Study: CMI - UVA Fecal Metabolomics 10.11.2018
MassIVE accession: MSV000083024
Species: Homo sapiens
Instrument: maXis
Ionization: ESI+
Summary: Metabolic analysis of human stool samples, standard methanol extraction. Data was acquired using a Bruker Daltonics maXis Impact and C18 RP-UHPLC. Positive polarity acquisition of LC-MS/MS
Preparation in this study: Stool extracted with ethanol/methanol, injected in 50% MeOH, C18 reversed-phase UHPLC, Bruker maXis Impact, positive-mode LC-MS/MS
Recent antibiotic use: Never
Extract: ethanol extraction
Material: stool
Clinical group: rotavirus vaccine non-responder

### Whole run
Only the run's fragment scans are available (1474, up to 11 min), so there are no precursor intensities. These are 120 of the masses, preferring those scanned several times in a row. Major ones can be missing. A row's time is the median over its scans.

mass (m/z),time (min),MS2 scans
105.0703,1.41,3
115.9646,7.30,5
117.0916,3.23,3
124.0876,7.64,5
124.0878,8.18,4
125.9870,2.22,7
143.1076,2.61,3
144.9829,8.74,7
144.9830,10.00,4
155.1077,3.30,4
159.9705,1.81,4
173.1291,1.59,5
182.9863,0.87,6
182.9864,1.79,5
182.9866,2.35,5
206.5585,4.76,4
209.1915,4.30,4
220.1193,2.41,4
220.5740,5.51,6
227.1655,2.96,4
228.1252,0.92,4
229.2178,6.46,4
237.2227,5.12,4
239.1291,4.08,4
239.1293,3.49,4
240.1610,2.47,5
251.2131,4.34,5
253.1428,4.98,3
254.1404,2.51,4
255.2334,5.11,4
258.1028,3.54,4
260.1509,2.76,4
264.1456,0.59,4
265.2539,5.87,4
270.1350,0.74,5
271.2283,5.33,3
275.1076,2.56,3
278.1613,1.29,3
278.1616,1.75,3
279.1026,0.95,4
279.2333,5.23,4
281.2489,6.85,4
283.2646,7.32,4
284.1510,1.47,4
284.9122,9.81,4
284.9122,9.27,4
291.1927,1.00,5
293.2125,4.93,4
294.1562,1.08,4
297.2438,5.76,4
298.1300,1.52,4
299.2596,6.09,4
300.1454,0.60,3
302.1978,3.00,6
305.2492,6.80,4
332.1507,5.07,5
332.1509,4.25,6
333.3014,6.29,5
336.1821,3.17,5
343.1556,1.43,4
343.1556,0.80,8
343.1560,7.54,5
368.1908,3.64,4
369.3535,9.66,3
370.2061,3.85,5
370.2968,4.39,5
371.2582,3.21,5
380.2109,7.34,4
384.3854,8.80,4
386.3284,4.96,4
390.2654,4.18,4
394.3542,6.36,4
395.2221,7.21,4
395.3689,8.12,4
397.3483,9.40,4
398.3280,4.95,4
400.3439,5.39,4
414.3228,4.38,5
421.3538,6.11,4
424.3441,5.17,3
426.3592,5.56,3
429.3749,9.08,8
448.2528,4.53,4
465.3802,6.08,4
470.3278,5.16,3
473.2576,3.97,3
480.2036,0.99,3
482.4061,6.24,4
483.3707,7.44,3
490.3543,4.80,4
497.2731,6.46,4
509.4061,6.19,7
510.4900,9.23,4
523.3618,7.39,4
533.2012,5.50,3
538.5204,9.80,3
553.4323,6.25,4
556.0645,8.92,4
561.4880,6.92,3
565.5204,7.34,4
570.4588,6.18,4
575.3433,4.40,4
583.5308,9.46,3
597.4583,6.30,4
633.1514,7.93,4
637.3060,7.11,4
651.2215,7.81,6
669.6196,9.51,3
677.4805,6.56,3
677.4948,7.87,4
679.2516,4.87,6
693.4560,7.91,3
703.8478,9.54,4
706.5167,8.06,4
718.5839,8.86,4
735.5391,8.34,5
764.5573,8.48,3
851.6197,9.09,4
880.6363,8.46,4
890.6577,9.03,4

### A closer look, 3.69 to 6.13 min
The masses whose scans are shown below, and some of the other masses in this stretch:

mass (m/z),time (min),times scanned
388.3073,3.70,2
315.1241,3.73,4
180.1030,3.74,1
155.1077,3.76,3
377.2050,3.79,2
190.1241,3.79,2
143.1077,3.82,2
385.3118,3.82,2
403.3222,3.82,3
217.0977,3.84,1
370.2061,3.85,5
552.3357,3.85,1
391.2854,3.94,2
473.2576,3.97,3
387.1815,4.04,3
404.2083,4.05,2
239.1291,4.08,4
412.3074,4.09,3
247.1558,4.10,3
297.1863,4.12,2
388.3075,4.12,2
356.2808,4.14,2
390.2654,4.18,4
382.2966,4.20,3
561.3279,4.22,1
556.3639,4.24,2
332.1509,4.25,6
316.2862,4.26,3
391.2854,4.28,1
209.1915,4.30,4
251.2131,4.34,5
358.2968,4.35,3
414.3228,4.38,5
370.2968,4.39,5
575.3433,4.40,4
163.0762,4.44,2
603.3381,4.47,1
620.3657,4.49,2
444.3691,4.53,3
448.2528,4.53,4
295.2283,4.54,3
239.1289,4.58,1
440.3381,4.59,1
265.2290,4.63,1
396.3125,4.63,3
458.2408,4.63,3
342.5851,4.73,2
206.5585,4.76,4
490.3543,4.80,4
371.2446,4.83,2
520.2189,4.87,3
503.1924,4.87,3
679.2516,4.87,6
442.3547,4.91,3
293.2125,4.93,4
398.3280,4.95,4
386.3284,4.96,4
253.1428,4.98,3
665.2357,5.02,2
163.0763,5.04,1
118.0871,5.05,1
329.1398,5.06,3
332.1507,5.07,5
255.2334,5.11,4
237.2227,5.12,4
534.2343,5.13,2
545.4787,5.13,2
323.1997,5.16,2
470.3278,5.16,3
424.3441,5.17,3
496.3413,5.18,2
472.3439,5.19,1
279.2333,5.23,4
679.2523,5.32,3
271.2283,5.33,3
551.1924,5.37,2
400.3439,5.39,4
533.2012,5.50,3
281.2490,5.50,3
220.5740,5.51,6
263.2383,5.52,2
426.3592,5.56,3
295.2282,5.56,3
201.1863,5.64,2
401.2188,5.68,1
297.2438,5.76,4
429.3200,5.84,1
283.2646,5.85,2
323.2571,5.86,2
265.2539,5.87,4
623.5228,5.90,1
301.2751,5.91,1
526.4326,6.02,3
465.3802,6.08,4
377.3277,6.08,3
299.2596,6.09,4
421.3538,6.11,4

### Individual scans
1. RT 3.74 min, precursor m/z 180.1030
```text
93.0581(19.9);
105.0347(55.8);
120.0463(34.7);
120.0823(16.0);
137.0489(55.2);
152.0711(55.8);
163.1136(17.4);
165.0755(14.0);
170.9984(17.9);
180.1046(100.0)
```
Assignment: Mass differences fit C2H4 to 152.0711, C2H4O2 to 120.0823. Formula candidates: C10H14NO2+, score 0.60. Top candidate: [M+H]+ of C10H13NO2. Under C10H14NO2+: peaks explained: 152.0711 C8H10NO2+, 120.0823 C8H10N+, 105.0347 C7H5O+.

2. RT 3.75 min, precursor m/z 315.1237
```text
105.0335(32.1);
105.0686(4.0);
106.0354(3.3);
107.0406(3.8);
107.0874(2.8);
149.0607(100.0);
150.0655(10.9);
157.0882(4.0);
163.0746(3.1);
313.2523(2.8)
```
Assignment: Likely Diethylene glycol dibenzoate, O=C(OCCOCCOC(=O)c1ccccc1)c1ccccc1 (C18H18O5, [M+H]+). A better scan would help confirm this. (p = 0.87).
Candidates for C18H18O5 [M+H]+, with the chance of each: Diethylene glycol dibenzoate, O=C(OCCOCCOC(=O)c1ccccc1)c1ccccc1, p=87%; something else, p=13%
Peaks: 105.0335 = C7H5O+ benzoyl; 149.0607 = C9H9O2+

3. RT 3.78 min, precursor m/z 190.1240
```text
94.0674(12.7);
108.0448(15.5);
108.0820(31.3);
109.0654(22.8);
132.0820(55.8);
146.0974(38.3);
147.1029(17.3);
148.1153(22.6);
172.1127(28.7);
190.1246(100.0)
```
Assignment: C12H16NO+; most likely C12H15NO as [M+H]+. No structure assigned. (p = 0.80).
Peaks: 108.0448 = C6H6NO+ (C6H10 lost); 108.0820 = C7H10N+ (C5H6O lost); 109.0654 = C7H9O+ (C5H7N lost); 132.0820 = C9H10N+ (C3H6O lost); 146.0974 = C10H12N+ (C2H4O lost); 172.1127 = C12H14N+ (H2O lost); 190.1246 = C12H16NO+ (precursor)

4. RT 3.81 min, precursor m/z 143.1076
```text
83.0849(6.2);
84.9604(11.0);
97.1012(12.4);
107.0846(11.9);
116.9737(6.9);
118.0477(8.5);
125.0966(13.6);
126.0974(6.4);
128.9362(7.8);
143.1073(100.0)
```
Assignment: Mass differences fit H2O to 125.0966, CH2O2 to 97.1012. Small ions: 97.1012 C7H13+.

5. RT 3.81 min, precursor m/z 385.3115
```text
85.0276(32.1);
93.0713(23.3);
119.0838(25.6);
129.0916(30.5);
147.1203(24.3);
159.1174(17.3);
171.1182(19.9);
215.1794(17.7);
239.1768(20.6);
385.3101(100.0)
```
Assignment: Ion formula probably C26H41O2+. A better scan would help confirm this.

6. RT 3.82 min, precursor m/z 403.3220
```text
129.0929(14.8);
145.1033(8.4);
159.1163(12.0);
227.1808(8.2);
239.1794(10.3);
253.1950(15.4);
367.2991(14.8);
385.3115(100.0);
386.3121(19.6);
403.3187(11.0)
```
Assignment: Ion formula C26H43O3+; adduct and structure open. A better scan would help confirm this. (p = 0.96).
Peaks: 227.1808 = C17H23+; 385.3115 = C26H41O2+ (H2O lost); 403.3187 = C26H43O3+ (precursor)

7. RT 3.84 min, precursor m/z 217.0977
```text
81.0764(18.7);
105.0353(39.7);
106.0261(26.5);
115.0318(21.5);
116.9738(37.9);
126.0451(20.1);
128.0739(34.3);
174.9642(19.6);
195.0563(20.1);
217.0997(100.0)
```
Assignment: Ion formula probably C12H13N2O2+. A better scan would help confirm this. Some main peaks are unassigned, so the spectrum may be mixed.

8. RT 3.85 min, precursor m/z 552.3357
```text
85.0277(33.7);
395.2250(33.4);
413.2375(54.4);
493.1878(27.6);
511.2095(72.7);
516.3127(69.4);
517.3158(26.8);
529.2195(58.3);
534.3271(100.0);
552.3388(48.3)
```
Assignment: Ion formula probably C30H50NO6S+. A better scan would help confirm this.

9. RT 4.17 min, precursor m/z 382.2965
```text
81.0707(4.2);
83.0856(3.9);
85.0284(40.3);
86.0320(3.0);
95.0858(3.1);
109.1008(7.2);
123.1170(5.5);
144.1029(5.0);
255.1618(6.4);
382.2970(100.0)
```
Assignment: acylcarnitine; CAR 15:2; C22H39NO4; [M+H]+. The chain is known only by its carbons and double bonds.
Peaks: 81.0707 = C6H9+; 83.0856 = C6H11+; 85.0284 = C4H5O2+; 95.0858 = C7H11+; 123.1170 = C9H15+; 144.1029 = C7H14NO2+; 255.1618 = C14H23O4+; 382.2970 = C22H40NO4+ (precursor)

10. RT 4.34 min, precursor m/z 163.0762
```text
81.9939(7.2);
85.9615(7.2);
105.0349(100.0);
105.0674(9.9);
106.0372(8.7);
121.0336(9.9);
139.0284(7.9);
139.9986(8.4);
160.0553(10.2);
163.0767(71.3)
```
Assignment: C10H11O2+; most likely C10H10O2 as [M+H]+. No structure assigned. (p = 0.96).
Candidates for C10H10O2 [M+H]+, with the chance of each: Benzoylacetone, CC(=O)CC(=O)c1ccccc1, p=26%; 1-(7-methoxycyclohepta-1,3,4,6-tetraen-1-yl)ethanone, COC1=CC=C=CC=C1C(C)=O, p=11%; 1-hexa-1,3,5-triynoxybutan-2-ol, C#CC#CC#COCC(O)CC, p=9%; Allyl benzoate, C=CCOC(=O)c1ccccc1, p=5%; something else, p=49%
Peaks: 105.0349 = C7H5O+ (C3H6O lost); 163.0767 = C10H11O2+ (precursor)

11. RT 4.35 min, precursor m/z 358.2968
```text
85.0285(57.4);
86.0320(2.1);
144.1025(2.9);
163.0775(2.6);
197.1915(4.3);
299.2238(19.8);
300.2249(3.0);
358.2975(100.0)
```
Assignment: acylcarnitine; CAR 13:0; C20H39NO4; [M+H]+.
Peaks: 85.0285 = C4H5O2+; 144.1025 = C7H14NO2+; 197.1915 = C13H25O+; 299.2238 = C17H31O4+ (C3H9N lost); 358.2975 = C20H40NO4+ (precursor)

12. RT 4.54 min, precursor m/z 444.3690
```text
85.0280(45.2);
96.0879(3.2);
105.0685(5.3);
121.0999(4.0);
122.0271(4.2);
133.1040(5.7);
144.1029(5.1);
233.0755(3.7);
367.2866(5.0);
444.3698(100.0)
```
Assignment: Lipid: CAR 18:0;O (C25H49NO5, [M+H]+).
Peaks: 85.0280 = C4H5O2+; 144.1029 = C7H14NO2+; 367.2866 = C22H39O4+; 444.3698 = C25H50NO5+ (precursor)

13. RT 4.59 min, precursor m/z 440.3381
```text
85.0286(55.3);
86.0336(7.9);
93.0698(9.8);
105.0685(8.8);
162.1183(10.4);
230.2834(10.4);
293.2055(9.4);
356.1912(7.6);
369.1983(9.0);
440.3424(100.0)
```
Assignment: Lipid: CAR 18:2;O (C25H45NO5, [M+H]+).
Peaks: 85.0286 = C4H5O2+; 93.0698 = C7H9+; 440.3424 = C25H46NO5+ (precursor)

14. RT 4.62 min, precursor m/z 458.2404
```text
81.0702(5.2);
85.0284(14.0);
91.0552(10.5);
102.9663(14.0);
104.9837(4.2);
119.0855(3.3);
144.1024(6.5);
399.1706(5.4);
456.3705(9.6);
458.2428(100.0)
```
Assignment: Small ions: 119.0855 C9H11+, 91.0552 C7H7+, 85.0284 C4H5O2+, 81.0702 C6H9+.

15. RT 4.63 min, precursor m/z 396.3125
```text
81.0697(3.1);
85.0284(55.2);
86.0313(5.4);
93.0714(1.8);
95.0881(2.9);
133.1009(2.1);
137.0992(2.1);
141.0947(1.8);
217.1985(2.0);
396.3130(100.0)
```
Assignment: Ion formula C23H42NO4+; adduct and structure open. (p = 0.95). Likely class: Fatty Acyls.
Peaks: 81.0697 = C6H9+; 85.0284 = C4H5O2+; 396.3130 = C23H42NO4+ (precursor)

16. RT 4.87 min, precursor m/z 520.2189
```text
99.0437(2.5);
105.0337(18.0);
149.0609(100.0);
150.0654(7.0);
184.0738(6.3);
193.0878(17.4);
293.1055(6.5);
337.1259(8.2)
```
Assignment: C26H34NO10+; most likely C26H30O10 as [M+NH4]+. No structure assigned. (p = 0.97).
Candidates for C26H30O10 [M+NH4]+, with the chance of each: O=C(CCC(=O)OCCOCCOC(=O)c1ccccc1)OCCOCCOC(=O)c1ccccc1 (in silico), p=23%; something else, p=77%
Peaks: 105.0337 = C7H5O+; 149.0609 = C9H9O2+; 193.0878 = C11H13O3+; 293.1055 = C15H17O6+

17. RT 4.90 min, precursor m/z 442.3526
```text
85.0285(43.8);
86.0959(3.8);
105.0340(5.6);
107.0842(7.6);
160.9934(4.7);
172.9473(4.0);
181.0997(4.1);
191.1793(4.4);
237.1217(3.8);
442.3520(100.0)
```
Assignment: Small ions: 85.0285 C4H5O2+.

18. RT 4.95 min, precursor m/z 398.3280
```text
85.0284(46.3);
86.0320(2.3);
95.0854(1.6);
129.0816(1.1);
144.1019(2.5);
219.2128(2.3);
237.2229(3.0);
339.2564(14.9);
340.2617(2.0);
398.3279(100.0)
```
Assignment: Fragments are those of a acylcarnitine. Mass fits CAR 16:1, C23H43NO4, as [M+H]+.
Peaks: 85.0284 = C4H5O2+; 144.1019 = C7H14NO2+; 219.2128 = C16H27+; 237.2229 = C16H29O+; 339.2564 = C20H35O4+ (C3H9N lost); 398.3279 = C23H44NO4+ (precursor)

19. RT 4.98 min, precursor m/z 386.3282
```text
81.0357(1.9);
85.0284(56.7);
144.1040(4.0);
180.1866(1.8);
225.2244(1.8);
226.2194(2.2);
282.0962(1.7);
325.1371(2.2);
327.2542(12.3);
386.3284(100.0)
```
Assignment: Lipid: CAR 15:0 (C22H43NO4, [M+H]+).
Peaks: 85.0284 = C4H5O2+; 327.2542 = C19H35O4+ (C3H9N lost); 386.3284 = C22H44NO4+ (precursor)

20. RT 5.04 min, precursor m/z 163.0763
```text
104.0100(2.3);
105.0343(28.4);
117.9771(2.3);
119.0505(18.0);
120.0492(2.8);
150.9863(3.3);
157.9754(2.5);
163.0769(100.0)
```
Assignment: C10H11O2+; most likely C10H10O2 as [M+H]+. No structure assigned. (p = 0.92).
Candidates for C10H10O2 [M+H]+, with the chance of each: 3,4-dimethoxy-7-methylidenebicyclo[4.1.0]hepta-1,3,5-triene, C=C1c2cc(OC)c(OC)cc21, p=27%; Benzoylacetone, CC(=O)CC(=O)c1ccccc1, p=13%; Allyl benzoate, C=CCOC(=O)c1ccccc1, p=12%; something else, p=48%
Peaks: 105.0343 = C7H5O+ (C3H6O lost); 119.0505 = C8H7O+ (C2H4O lost); 163.0769 = C10H11O2+ (precursor)

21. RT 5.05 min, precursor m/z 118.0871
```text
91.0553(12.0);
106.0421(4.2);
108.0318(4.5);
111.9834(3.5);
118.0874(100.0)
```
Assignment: Ion formula probably C5H12NO2+.

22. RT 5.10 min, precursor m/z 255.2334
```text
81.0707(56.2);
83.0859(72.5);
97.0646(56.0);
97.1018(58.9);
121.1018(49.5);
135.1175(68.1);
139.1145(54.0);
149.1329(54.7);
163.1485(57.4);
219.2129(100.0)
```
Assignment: Ion formula C16H31O2+; adduct and structure open. (p = 1.00).
Peaks: 81.0707 = C6H9+; 83.0859 = C6H11+; 97.0646 = C6H9O+; 97.1018 = C7H13+; 121.1018 = C9H13+; 135.1175 = C10H15+; 219.2129 = C16H27+ (2 H2O lost)

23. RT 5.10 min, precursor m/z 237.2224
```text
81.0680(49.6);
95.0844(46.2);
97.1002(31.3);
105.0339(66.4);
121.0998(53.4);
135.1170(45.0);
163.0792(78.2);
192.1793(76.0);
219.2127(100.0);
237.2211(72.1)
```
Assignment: Ion formula C16H29O+; adduct and structure open. Some main peaks are unassigned, so the spectrum may be mixed.

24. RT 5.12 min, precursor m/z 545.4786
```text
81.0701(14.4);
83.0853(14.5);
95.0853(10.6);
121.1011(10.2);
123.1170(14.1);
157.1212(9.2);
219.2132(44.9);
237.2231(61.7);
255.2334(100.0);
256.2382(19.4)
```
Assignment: Ion formula C32H65O6+; adduct and structure open. (p = 0.99).
Peaks: 81.0701 = C6H9+; 83.0853 = C6H11+; 95.0853 = C7H11+; 121.1011 = C9H13+; 123.1170 = C9H15+; 219.2132 = C16H27+; 237.2231 = C16H29O+; 255.2334 = C16H31O2+

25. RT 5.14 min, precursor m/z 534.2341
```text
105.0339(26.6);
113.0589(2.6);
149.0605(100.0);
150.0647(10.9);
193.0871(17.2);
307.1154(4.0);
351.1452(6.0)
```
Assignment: C27H36NO10+; most likely C27H32O10 as [M+NH4]+. No structure assigned. (p = 0.93). Likely class: Benzene and substituted derivatives.
Candidates for C27H32O10 [M+NH4]+, with the chance of each: O=C(CCCC(=O)OCCOCCOC(=O)c1ccccc1)OCCOCCOC(=O)c1ccccc1 (in silico), p=17%; CC(CC(=O)OCCOCCOC(=O)c1ccccc1)C(=O)OCCOCCOC(=O)c1ccccc1 (in silico), p=3%; something else, p=80%
Peaks: 105.0339 = C7H5O+; 149.0605 = C9H9O2+; 193.0871 = C11H13O3+; 351.1452 = C18H23O7+

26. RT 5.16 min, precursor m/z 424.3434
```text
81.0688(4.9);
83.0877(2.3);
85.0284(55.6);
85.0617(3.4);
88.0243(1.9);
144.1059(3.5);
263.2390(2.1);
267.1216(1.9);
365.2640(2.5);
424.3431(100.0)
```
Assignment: Ion formula C25H46NO4+; adduct and structure open. (p = 0.99). Likely class: Fatty Acyls.
Peaks: 85.0284 = C4H5O2+; 424.3431 = C25H46NO4+ (precursor)

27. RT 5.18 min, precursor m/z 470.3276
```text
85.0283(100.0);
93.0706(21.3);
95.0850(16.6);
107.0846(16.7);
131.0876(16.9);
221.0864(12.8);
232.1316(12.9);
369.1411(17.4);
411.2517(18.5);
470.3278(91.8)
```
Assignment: Tentatively the lipid CAR 22:7 (C29H44NO4, [M]+).

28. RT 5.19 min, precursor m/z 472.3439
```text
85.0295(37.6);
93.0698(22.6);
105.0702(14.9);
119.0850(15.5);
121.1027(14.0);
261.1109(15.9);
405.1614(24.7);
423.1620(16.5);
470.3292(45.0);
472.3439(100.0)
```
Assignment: Ion formula probably C29H46NO4+.

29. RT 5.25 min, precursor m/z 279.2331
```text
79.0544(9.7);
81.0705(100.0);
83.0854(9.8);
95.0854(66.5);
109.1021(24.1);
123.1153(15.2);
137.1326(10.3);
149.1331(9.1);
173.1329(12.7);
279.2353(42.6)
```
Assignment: Ion formula C18H31O2+; adduct and structure open. (p = 1.00).
Peaks: 79.0544 = C6H7+; 81.0705 = C6H9+; 83.0854 = C6H11+; 95.0854 = C7H11+; 109.1021 = C8H13+; 137.1326 = C10H17+; 149.1331 = C11H17+; 279.2353 = C18H31O2+ (precursor)

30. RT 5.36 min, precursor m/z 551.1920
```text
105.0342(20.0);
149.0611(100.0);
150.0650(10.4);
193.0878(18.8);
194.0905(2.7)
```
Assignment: Ion formula C30H31O10+; adduct and structure open. (p = 0.99).
Peaks: 105.0342 = C7H5O+; 149.0611 = C9H9O2+; 193.0878 = C11H13O3+

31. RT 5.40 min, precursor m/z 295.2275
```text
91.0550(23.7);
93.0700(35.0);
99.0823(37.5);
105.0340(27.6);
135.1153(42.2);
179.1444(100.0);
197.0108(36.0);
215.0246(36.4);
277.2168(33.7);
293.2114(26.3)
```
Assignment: Ion formula C18H31O3+; adduct and structure open. (p = 1.00).
Peaks: 91.0550 = C7H7+; 93.0700 = C7H9+; 105.0340 = C7H5O+; 179.1444 = C12H19O+; 277.2168 = C18H29O2+ (H2O lost)

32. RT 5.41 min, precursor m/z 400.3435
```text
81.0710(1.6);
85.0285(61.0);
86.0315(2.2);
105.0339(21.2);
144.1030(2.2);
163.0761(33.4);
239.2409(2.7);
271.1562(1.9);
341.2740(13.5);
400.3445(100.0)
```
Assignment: Ion formula C23H46NO4+; adduct and structure open. (p = 1.00).
Peaks: 85.0285 = C4H5O2+; 105.0339 = C7H5O+; 163.0761 = C10H11O2+; 400.3445 = C23H46NO4+ (precursor)

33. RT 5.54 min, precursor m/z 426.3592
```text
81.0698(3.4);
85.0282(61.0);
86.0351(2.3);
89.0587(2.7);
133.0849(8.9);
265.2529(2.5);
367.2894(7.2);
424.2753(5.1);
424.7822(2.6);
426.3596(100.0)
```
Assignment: Ion formula C25H48NO4+; adduct and structure open. A better scan would help confirm this. (p = 0.97).
Peaks: 81.0698 = C6H9+; 85.0282 = C4H5O2+; 265.2529 = C18H33O+; 426.3596 = C25H48NO4+ (precursor)

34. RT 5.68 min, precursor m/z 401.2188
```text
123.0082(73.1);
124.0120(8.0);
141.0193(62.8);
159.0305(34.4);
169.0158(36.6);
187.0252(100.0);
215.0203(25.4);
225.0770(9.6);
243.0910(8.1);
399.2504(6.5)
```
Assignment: C20H33O8+; most likely C20H32O8 as [M+H]+. No structure assigned. (p = 0.96).
Peaks: 141.0193 = C6H5O4+; 159.0305 = C6H7O5+; 187.0252 = C7H7O6+; 215.0203 = C8H7O7+; 225.0770 = C11H13O5+

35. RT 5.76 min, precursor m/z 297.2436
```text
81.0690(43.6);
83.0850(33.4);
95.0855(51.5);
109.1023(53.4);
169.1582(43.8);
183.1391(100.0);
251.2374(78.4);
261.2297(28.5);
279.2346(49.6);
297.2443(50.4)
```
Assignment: Ion formula C18H33O3+; adduct and structure open. (p = 1.00).
Peaks: 95.0855 = C7H11+; 109.1023 = C8H13+; 183.1391 = C11H19O2+; 251.2374 = C17H31O+ (CH2O2 lost); 279.2346 = C18H31O2+ (H2O lost); 297.2443 = C18H33O3+ (precursor)

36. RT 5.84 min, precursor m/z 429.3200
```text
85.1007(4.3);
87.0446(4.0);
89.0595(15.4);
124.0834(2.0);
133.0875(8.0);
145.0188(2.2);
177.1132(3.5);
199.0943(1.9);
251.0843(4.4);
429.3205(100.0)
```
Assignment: Small ions: 133.0875 C6H13O3+, 89.0595 C4H9O2+, 87.0446 C4H7O2+, 85.1007 C6H13+.

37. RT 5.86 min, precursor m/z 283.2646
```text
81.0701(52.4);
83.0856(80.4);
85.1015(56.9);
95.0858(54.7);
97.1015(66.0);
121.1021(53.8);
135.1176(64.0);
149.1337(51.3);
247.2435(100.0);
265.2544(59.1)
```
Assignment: Ion formula C18H35O2+; adduct and structure open. (p = 1.00).
Peaks: 81.0701 = C6H9+; 83.0856 = C6H11+; 85.1015 = C6H13+; 95.0858 = C7H11+; 97.1015 = C7H13+; 121.1021 = C9H13+; 135.1176 = C10H15+; 149.1337 = C11H17+; 247.2435 = C18H31+ (2 H2O lost); 265.2544 = C18H33O+ (H2O lost)

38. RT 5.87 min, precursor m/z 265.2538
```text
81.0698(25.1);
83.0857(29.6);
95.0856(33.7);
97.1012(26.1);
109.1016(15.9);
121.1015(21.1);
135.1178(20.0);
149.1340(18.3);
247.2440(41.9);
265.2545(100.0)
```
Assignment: Ion formula C18H33O+; adduct and structure open. (p = 1.00).
Peaks: 81.0698 = C6H9+; 83.0857 = C6H11+; 95.0856 = C7H11+; 97.1012 = C7H13+; 109.1016 = C8H13+; 121.1015 = C9H13+; 135.1178 = C10H15+; 149.1340 = C11H17+; 247.2440 = C18H31+ (H2O lost); 265.2545 = C18H33O+ (precursor)

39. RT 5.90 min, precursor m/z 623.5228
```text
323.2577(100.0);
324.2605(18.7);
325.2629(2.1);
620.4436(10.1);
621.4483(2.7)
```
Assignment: Ion formula C36H72NaO6+; adduct and structure open. (p = 0.97).
Peaks: 323.2577 = C18H36NaO3+

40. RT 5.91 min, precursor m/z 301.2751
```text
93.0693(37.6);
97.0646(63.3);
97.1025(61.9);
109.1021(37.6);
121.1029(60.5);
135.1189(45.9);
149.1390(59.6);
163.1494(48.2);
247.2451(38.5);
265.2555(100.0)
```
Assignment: Ion formula C18H37O3+; adduct and structure open.

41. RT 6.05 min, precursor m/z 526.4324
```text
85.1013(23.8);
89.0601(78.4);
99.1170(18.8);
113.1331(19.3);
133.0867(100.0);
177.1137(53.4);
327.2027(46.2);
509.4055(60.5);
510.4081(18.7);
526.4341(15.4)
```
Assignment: C27H60NO8+; most likely C27H56O8 as [M+NH4]+. No structure assigned. (p = 0.97).
Candidates for C27H56O8 [M+NH4]+, with the chance of each: CCCCCCCCCCCCCOCCOCCOCCOCCOCCOCCOCCO, p=23%; CC(C)CCCCCCCCCCOCCOCCOCCOCCOCCOCCOCCO, p=15%; something else, p=62%
Peaks: 85.1013 = C6H13+; 99.1170 = C7H15+; 113.1331 = C8H17+; 327.2027 = C14H31O8+; 509.4055 = C27H57O8+ (NH3 lost); 526.4341 = C27H60NO8+ (precursor)

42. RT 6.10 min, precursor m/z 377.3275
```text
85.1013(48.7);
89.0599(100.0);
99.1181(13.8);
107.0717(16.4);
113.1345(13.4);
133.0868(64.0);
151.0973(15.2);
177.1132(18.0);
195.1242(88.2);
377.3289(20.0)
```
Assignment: C21H45O5+; most likely C21H44O5 as [M+H]+. No structure assigned. (p = 0.99). Likely class: Organooxygen compounds.
Candidates for C21H44O5 [M+H]+, with the chance of each: 2-[2-[2-(2-tridecoxyethoxy)ethoxy]ethoxy]ethanol, CCCCCCCCCCCCCOCCOCCOCCOCCO, p=43%; 2-[2-[2-[2-(11-methyldodecoxy)ethoxy]ethoxy]ethoxy]ethanol, CC(C)CCCCCCCCCCOCCOCCOCCOCCO, p=5%; something else, p=52%
Peaks: 85.1013 = C6H13+; 99.1181 = C7H15+; 107.0717 = C4H11O3+; 151.0973 = C6H15O4+; 195.1242 = C8H19O5+

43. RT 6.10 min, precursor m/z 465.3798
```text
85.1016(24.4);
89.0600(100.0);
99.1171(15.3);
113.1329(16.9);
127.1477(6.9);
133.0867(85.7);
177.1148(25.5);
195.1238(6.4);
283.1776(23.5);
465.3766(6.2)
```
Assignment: C25H53O7+; most likely C25H52O7 as [M+H]+. No structure assigned. (p = 0.98).
Peaks: 85.1016 = C6H13+; 99.1171 = C7H15+; 113.1329 = C8H17+; 195.1238 = C8H19O5+; 283.1776 = C12H27O7+; 465.3766 = C25H53O7+ (precursor)

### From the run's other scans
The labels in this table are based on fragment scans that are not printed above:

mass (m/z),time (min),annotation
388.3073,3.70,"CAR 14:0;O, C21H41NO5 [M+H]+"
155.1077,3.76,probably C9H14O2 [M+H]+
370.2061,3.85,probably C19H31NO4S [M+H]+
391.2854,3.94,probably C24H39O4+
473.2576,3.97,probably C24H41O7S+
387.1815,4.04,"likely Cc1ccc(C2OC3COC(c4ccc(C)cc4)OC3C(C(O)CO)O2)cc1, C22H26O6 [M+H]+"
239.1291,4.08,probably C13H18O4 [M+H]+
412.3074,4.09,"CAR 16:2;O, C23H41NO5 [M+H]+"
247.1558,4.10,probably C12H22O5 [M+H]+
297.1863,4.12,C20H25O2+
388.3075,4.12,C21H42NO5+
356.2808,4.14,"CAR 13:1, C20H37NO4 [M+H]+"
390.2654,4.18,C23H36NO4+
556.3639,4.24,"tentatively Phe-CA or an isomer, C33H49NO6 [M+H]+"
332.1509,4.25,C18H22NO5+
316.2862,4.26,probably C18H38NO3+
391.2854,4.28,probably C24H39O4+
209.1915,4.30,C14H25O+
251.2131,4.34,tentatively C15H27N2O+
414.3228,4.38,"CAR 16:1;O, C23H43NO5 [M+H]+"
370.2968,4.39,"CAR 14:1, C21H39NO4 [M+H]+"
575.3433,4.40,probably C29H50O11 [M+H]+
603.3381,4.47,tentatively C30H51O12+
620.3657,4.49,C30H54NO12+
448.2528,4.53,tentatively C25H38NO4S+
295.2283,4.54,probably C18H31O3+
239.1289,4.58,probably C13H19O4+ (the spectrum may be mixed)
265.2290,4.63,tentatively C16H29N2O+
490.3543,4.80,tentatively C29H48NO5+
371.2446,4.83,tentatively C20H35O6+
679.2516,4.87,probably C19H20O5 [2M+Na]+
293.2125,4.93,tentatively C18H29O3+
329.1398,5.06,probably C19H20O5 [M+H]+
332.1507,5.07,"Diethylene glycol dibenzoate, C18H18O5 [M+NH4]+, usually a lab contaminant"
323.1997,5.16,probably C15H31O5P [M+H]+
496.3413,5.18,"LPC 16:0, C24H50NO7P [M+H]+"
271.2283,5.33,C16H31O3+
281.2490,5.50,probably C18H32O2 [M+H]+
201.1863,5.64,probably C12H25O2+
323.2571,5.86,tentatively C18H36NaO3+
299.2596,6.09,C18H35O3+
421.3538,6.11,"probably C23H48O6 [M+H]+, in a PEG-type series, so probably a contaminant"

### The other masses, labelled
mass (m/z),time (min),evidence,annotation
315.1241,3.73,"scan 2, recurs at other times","likely Diethylene glycol dibenzoate, C18H18O5 [M+H]+, usually a lab contaminant (perhaps background, or a peak's tail)"
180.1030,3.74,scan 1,unassigned
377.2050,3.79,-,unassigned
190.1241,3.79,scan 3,probably C12H15NO [M+H]+
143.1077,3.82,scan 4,unassigned
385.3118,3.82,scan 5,tentatively C26H41O2+
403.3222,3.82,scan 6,probably C26H43O3+
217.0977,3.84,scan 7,tentatively C12H13N2O2+ (the spectrum may be mixed)
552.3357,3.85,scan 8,tentatively C30H50NO6S+
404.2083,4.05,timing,probably [M+NH4]+ of the molecule that gives 387.1815 (C22H26O6)
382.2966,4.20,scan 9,"CAR 15:2, C22H39NO4 [M+H]+"
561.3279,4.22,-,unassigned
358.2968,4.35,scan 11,"CAR 13:0, C20H39NO4 [M+H]+"
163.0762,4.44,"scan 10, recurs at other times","probably C10H10O2 [M+H]+ (perhaps background, or a peak's tail)"
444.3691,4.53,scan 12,"CAR 18:0;O, C25H49NO5 [M+H]+"
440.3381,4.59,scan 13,"CAR 18:2;O, C25H45NO5 [M+H]+"
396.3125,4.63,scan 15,C23H42NO4+
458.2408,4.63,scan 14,unassigned
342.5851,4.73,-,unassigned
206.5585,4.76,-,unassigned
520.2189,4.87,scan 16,probably C26H30O10 [M+NH4]+
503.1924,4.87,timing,probably [M+H]+ of the molecule that gives 520.2189 (C26H30O10)
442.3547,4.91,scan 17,unassigned
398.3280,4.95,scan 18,"CAR 16:1, C23H43NO4 [M+H]+"
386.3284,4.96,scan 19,"CAR 15:0, C22H43NO4 [M+H]+"
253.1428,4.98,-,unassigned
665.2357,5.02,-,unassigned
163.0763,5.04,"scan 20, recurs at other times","probably C10H10O2 [M+H]+ (perhaps background, or a peak's tail)"
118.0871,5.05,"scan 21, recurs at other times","tentatively C5H12NO2+ (perhaps background, or a peak's tail)"
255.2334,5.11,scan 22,C16H31O2+
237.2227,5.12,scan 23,probably C16H29O+ (the spectrum may be mixed)
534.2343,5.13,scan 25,probably C27H32O10 [M+NH4]+
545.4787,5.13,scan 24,C32H65O6+
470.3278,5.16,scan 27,"tentatively CAR 22:7, C29H44NO4 [M]+"
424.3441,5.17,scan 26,C25H46NO4+
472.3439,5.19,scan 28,tentatively C29H46NO4+
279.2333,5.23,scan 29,C18H31O2+
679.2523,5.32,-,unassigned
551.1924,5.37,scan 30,C30H31O10+
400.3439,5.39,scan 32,C23H46NO4+
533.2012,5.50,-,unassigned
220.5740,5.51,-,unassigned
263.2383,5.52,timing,probably [M+H-H2O]+ of the molecule that gives 281.2490 (C18H32O2)
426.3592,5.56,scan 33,probably C25H48NO4+
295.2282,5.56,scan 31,C18H31O3+
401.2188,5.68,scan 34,probably C20H32O8 [M+H]+
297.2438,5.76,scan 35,C18H33O3+
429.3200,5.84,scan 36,unassigned
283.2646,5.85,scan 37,C18H35O2+
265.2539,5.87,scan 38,C18H33O+
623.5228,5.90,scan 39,C36H72NaO6+
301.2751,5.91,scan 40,probably C18H37O3+
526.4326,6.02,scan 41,"probably C27H56O8 [M+NH4]+, in a PEG-type series, so probably a contaminant"
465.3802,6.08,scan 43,"probably C25H52O7 [M+H]+, in a PEG-type series, so probably a contaminant"
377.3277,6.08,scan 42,"probably C21H44O5 [M+H]+, in a PEG-type series, so probably a contaminant"

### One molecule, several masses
- At 4.04 min, 2 masses probably come from one molecule, likely Cc1ccc(C2OC3COC(c4ccc(C)cc4)OC3C(C(O)CO)O2)cc1 (C22H26O6): 387.1815 [M+H]+ and 404.2083 [M+NH4]+.
- At 4.87 min, 2 masses probably come from one molecule, C26H30O10: 520.2189 [M+NH4]+ and 503.1924 [M+H]+.
- At 5.50 min, 2 masses probably come from one molecule, C18H32O2: 281.2490 [M+H]+ and 263.2383 [M+H-H2O]+.